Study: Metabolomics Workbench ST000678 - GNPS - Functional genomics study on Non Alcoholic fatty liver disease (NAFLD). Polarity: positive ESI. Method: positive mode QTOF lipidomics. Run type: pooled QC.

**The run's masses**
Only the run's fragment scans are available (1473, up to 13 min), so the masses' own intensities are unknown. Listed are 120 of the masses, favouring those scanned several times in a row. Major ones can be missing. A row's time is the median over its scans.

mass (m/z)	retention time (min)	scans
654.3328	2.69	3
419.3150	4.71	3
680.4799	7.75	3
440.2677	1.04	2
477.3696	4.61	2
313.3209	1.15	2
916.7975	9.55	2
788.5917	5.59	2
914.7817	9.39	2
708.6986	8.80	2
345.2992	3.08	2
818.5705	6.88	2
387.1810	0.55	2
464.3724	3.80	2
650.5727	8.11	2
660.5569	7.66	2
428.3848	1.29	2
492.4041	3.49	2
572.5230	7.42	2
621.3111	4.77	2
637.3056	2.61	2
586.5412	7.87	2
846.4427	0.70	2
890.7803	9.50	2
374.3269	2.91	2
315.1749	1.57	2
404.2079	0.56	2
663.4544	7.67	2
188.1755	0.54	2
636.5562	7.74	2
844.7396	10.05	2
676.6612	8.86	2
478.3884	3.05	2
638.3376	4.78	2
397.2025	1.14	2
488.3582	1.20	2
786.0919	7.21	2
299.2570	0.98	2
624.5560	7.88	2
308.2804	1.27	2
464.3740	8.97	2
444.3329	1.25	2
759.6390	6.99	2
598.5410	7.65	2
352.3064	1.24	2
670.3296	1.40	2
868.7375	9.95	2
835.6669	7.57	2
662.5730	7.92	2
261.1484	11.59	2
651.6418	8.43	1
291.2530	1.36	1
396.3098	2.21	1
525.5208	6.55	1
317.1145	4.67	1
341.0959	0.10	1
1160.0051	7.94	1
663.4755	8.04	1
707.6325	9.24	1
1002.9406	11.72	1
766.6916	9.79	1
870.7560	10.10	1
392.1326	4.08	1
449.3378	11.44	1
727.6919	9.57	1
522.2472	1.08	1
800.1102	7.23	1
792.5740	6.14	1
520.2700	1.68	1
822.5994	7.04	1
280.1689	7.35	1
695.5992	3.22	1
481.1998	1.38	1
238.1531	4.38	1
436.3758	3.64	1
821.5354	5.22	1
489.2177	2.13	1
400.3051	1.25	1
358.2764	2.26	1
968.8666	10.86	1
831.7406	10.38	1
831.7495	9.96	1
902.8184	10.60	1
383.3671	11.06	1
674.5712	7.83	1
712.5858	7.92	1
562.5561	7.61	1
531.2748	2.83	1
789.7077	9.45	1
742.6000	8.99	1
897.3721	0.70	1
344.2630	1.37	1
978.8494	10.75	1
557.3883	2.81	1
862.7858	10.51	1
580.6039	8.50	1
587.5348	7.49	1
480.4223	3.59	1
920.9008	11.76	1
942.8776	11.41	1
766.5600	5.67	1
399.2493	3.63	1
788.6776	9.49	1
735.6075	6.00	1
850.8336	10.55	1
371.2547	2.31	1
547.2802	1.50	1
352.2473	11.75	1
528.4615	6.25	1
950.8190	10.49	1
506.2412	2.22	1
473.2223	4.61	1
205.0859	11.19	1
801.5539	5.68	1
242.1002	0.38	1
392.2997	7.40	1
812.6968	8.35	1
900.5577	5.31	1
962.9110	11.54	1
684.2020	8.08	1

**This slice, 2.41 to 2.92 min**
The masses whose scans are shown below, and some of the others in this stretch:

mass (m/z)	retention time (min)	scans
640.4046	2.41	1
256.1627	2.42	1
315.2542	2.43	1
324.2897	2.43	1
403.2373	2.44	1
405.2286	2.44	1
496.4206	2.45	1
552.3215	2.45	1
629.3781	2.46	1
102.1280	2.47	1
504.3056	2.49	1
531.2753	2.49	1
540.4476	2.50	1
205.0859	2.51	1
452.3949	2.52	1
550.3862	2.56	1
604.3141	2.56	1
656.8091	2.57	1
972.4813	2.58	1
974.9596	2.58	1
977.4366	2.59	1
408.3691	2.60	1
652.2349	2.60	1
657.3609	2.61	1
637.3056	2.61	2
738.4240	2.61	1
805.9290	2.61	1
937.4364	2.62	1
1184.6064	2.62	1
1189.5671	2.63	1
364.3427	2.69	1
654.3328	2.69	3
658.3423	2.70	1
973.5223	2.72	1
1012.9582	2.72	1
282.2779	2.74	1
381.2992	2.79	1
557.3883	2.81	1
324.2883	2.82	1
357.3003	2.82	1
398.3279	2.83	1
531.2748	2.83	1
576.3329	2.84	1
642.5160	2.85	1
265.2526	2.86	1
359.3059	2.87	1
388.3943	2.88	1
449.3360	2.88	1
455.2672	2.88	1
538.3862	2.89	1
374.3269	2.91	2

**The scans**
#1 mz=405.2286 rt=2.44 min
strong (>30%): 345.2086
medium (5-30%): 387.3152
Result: Mass differences fit C2H4O2 to 345.2086. Formula candidates: C24H29N4O2+, score 0.20.

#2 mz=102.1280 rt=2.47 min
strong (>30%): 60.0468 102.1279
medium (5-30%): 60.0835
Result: Ion formula probably C6H16N+.

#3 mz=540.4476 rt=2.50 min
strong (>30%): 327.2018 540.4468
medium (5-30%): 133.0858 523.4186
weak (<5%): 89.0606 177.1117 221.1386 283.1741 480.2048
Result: Likely formula C28H58O8 ([M+NH4]+, ion C28H62NO8+). (p = 0.87).
Peak formulas, by exact mass: 540.4468 C28H62NO8+ precursor; 523.4186 C28H59O8+; 327.2018 C14H31O8+
Chance of each structure for C28H58O8 [M+NH4]+: CCCCCCCCCCCCCCOCCOCCOCCOCCOCCOCCOCCO (26%); CCCCCCCCCCCCC(C)OCCOCCOCCOCCOCCOCCOCCO (in silico) (6%); none of these (68%)

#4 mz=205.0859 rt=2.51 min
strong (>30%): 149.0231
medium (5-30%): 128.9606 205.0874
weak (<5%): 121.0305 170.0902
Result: Likely Monobutyl phthalate, CCCCOC(=O)c1ccccc1C(=O)O or a close isomer (C12H14O4, [M+H-H2O]+). (p = 0.79). Class: Benzene and substituted derivatives.
Peak formulas, by exact mass: 205.0874 C12H13O3+ precursor; 149.0231 C8H5O3+
Chance of each structure for C12H14O4 [M+H-H2O]+: Monobutyl phthalate, CCCCOC(=O)c1ccccc1C(=O)O (38%); none of these (62%)

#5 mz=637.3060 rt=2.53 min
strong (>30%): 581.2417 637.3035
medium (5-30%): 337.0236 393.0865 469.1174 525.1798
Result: Ion formula probably C33H51O8P2+. Another ion of the same compound would help confirm this. (p = 0.76).
Peak formulas, by exact mass: 637.3035 C33H51O8P2+ precursor; 581.2417 C29H43O8P2+; 525.1798 C25H35O8P2+; 469.1174 C21H27O8P2+; 393.0865 C15H23O8P2+; 337.0236 C11H15O8P2+

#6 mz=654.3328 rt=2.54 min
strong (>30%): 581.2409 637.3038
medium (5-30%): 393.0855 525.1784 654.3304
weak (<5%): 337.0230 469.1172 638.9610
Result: Tentatively CC(C)(C)c1ccc(OP2(=O)OCC3(CO2)COP(=O)(Oc2ccc(C(C)(C)C)cc2C(C)(C)C)OC3)c(C(C)(C)C)c1 (C33H50O8P2, [M+NH4]+). (p = 0.63).
Peak formulas, by exact mass: 654.3304 C33H54NO8P2+ precursor; 637.3038 C33H51O8P2+; 581.2409 C29H43O8P2+; 525.1784 C25H35O8P2+; 469.1172 C21H27O8P2+; 393.0855 C15H23O8P2+; 337.0230 C11H15O8P2+
Chance of each structure for C33H50O8P2 [M+NH4]+: CC(C)(C)c1ccc(OP2(=O)OCC3(CO2)COP(=O)(Oc2ccc(C(C)(C)C)cc2C(C)(C)C)OC3)c(C(C)(C)C)c1 (63%); none of these (37%)

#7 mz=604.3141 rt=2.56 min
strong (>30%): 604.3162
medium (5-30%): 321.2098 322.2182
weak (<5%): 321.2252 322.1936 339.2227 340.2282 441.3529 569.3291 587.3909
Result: Formula candidates: C27H51NNaO10S+, score 0.28.

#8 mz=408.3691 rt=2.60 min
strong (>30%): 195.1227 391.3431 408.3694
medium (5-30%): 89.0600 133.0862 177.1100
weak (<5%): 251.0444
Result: [M+NH4]+ of C22H46O5; a weak lead is 2-[2-[2-(2-tetradecoxyethoxy)ethoxy]ethoxy]ethanol, CCCCCCCCCCCCCCOCCOCCOCCOCCO or something close to it. (p = 0.51). Class: Organooxygen compounds.
Peak formulas, by exact mass: 408.3694 C22H50NO5+ precursor; 391.3431 C22H47O5+; 195.1227 C8H19O5+

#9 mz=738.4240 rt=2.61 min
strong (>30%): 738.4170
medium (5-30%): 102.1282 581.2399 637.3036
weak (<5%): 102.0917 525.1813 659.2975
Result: Fragments with one fitting formula: 102.1282 C6H16N+, 102.0917 C5H12NO+.

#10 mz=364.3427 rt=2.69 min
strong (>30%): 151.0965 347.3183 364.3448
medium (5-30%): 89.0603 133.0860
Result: [M+NH4]+ of C20H42O4; a weak lead is 2-[2-(2-tetradecoxyethoxy)ethoxy]ethanol, CCCCCCCCCCCCCCOCCOCCOCCO or something close to it. (p = 0.59). Class: Organooxygen compounds.
Peak formulas, by exact mass: 364.3448 C20H46NO4+ precursor; 151.0965 C6H15O4+

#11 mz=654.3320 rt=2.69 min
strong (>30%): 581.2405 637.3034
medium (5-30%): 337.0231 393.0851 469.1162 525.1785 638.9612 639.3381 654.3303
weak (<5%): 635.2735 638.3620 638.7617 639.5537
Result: Tentatively CC(C)(C)c1ccc(OP2(=O)OCC3(CO2)COP(=O)(Oc2ccc(C(C)(C)C)cc2C(C)(C)C)OC3)c(C(C)(C)C)c1 (C33H50O8P2, [M+NH4]+). (p = 0.63).
Peak formulas, by exact mass: 654.3303 C33H54NO8P2+ precursor; 637.3034 C33H51O8P2+; 581.2405 C29H43O8P2+; 525.1785 C25H35O8P2+; 469.1162 C21H27O8P2+; 393.0851 C15H23O8P2+; 337.0231 C11H15O8P2+
Chance of each structure for C33H50O8P2 [M+NH4]+: CC(C)(C)c1ccc(OP2(=O)OCC3(CO2)COP(=O)(Oc2ccc(C(C)(C)C)cc2C(C)(C)C)OC3)c(C(C)(C)C)c1 (63%); none of these (37%)

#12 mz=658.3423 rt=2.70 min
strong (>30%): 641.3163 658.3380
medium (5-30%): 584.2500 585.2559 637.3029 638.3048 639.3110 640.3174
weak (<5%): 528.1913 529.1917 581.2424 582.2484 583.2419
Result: Mass differences fit NH3 to 641.3163. Formula candidates: C32H52NO13+, score 0.36; C39H46F2N3O4+, score 0.09.

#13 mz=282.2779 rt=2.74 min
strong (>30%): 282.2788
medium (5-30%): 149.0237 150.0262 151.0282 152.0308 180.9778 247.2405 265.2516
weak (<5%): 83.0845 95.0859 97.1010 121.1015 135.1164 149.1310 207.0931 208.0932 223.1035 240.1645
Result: Ion formula probably C18H36NO+.

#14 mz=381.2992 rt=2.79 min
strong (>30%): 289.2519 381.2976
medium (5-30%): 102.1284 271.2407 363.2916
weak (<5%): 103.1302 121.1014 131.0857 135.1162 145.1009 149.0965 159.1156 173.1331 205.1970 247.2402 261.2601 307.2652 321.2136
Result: Fragments with one fitting formula: 173.1331 C13H17+, 149.0965 C10H13O+, 145.1009 C11H13+, 135.1162 C10H15+, 131.0857 C10H11+, 121.1014 C9H13+, 102.1284 C6H16N+.

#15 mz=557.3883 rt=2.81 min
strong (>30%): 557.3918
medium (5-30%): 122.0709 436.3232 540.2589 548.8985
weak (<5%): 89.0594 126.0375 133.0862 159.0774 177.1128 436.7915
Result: Fragments with one fitting formula: 133.0862 C6H13O3+, 122.0709 C6H8N3+.

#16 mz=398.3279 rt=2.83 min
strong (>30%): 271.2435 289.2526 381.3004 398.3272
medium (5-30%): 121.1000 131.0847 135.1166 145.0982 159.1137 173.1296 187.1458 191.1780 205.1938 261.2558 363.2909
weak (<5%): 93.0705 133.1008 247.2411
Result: Likely formula C23H40O4 ([M+NH4]+, ion C23H44NO4+). (p = 0.99). Class: Glycerolipids.
Peak formulas, by exact mass: 398.3272 C23H44NO4+ precursor; 381.3004 C23H41O4+; 363.2909 C23H39O3+; 289.2526 C20H33O+; 247.2411 C18H31+; 135.1166 C10H15+; 133.1008 C10H13+; 131.0847 C10H11+; 93.0705 C7H9+

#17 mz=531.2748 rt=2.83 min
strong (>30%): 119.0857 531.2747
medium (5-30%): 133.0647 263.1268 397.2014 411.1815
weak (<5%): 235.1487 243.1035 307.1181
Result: Ion formula probably C33H39O6+. Another ion of the same compound would help confirm this. (p = 0.63).
Peak formulas, by exact mass: 531.2747 C33H39O6+ precursor; 411.1815 C24H27O6+; 397.2014 C24H29O5+; 307.1181 C16H19O6+; 263.1268 C15H19O4+; 235.1487 C18H19+; 133.0647 C9H9O+; 119.0857 C9H11+

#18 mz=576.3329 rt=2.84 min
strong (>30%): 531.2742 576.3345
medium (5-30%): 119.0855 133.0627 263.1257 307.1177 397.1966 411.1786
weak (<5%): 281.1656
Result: Mass differences fit C2H7N to 531.2742. Fragments with one fitting formula: 119.0855 C9H11+. Formula candidates: C30H51NNaO6S+, score 0.12.

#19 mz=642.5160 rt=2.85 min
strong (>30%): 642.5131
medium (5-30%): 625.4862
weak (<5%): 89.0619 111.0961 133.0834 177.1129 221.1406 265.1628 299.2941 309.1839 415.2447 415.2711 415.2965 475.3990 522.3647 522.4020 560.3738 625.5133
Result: Ion formula probably C33H72NO10+. This spectrum alone may not be enough to confirm it.

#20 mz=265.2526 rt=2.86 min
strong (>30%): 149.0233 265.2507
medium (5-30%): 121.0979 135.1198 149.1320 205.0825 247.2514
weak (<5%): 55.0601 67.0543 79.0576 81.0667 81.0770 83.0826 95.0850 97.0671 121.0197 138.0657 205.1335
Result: Ion formula probably C18H33O+. May be an in-source fragment.

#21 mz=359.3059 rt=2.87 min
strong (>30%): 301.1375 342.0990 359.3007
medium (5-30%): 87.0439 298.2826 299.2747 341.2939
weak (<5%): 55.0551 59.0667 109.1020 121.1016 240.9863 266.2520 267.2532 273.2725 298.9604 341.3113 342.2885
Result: Mass differences fit H2O to 341.2939. Fragments with one fitting formula: 121.1016 C9H13+, 87.0439 C4H7O2+.

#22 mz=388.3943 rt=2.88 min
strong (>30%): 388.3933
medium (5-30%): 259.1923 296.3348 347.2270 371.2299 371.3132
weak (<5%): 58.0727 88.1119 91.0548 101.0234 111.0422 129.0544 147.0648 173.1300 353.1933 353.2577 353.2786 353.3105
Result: Ion formula C27H50N+; adduct and structure open.

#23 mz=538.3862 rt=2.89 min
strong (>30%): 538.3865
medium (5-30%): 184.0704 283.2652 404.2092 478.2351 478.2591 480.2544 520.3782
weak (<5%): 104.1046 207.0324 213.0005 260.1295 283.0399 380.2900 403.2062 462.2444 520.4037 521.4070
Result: Ion formula probably C27H57NO7P+. This scan alone may not settle the call.

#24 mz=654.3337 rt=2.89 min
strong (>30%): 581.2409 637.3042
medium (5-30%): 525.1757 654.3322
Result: Tentatively CC(C)(C)c1ccc(OP2(=O)OCC3(CO2)COP(=O)(Oc2ccc(C(C)(C)C)cc2C(C)(C)C)OC3)c(C(C)(C)C)c1 (C33H50O8P2, [M+NH4]+). (p = 0.63).
Peak formulas, by exact mass: 654.3322 C33H54NO8P2+ precursor; 637.3042 C33H51O8P2+; 581.2409 C29H43O8P2+
Chance of each structure for C33H50O8P2 [M+NH4]+: CC(C)(C)c1ccc(OP2(=O)OCC3(CO2)COP(=O)(Oc2ccc(C(C)(C)C)cc2C(C)(C)C)OC3)c(C(C)(C)C)c1 (63%); none of these (37%)

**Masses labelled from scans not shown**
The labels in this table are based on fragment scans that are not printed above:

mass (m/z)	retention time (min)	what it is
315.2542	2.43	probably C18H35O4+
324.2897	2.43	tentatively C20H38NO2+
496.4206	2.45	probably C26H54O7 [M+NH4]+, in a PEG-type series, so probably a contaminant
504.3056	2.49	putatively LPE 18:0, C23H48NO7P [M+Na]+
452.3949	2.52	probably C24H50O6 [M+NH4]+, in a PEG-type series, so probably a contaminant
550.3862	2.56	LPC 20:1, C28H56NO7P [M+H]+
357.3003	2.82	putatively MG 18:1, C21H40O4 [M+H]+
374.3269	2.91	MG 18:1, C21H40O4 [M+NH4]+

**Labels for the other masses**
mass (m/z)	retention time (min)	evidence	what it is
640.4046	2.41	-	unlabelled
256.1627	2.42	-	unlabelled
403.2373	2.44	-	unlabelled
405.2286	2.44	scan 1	unlabelled
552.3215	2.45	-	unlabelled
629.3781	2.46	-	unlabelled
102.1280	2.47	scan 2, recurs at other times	tentatively C6H16N+ (perhaps background, or a peak's tail)
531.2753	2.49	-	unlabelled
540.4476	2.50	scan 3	probably C28H58O8 [M+NH4]+, in a PEG-type series, so probably a contaminant
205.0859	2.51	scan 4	likely Monobutyl phthalate or an isomer, C12H14O4 [M+H-H2O]+, usually a lab contaminant
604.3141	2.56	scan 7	unlabelled
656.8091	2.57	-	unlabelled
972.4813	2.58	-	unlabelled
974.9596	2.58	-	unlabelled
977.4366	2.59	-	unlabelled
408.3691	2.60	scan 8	tentatively 2-[2-[2-(2-tetradecoxyethoxy)ethoxy]ethoxy]ethanol or an isomer, C22H46O5 [M+NH4]+, usually a lab contaminant
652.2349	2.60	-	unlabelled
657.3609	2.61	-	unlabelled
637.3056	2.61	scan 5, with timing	probably [M+H]+ of the molecule that gives 654.3328 (C33H50O8P2), usually a lab contaminant
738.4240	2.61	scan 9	unlabelled
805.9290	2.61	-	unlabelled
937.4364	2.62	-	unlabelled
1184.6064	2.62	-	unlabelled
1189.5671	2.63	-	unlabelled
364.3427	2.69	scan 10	tentatively 2-[2-(2-tetradecoxyethoxy)ethoxy]ethanol or an isomer, C20H42O4 [M+NH4]+, usually a lab contaminant
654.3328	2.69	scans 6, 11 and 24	tentatively CC(C)(C)c1ccc(OP2(=O)OCC3(CO2)COP(=O)(Oc2ccc(C(C)(C)C)cc2C(C)(C)C)OC3)c(C(C)(C)C)c1, C33H50O8P2 [M+NH4]+, usually a lab contaminant
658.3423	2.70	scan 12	unlabelled
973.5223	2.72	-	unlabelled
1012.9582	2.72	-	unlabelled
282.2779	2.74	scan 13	tentatively C18H36NO+
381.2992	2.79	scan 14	unlabelled
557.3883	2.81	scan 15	unlabelled
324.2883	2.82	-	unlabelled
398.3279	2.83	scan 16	probably C23H40O4 [M+NH4]+
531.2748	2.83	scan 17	tentatively C33H39O6+
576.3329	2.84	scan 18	unlabelled
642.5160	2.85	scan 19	tentatively C33H72NO10+
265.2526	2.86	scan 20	tentatively C18H33O+
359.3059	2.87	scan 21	unlabelled
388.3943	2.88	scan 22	probably C27H50N+
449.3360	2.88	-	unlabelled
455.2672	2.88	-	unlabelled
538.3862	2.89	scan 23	tentatively C27H57NO7P+

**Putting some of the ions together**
- At 2.69 min, 2 masses probably come from one molecule, tentatively CC(C)(C)c1ccc(OP2(=O)OCC3(CO2)COP(=O)(Oc2ccc(C(C)(C)C)cc2C(C)(C)C)OC3)c(C(C)(C)C)c1 (C33H50O8P2), usually a lab contaminant: 654.3328 [M+NH4]+ and 637.3056 [M+H]+.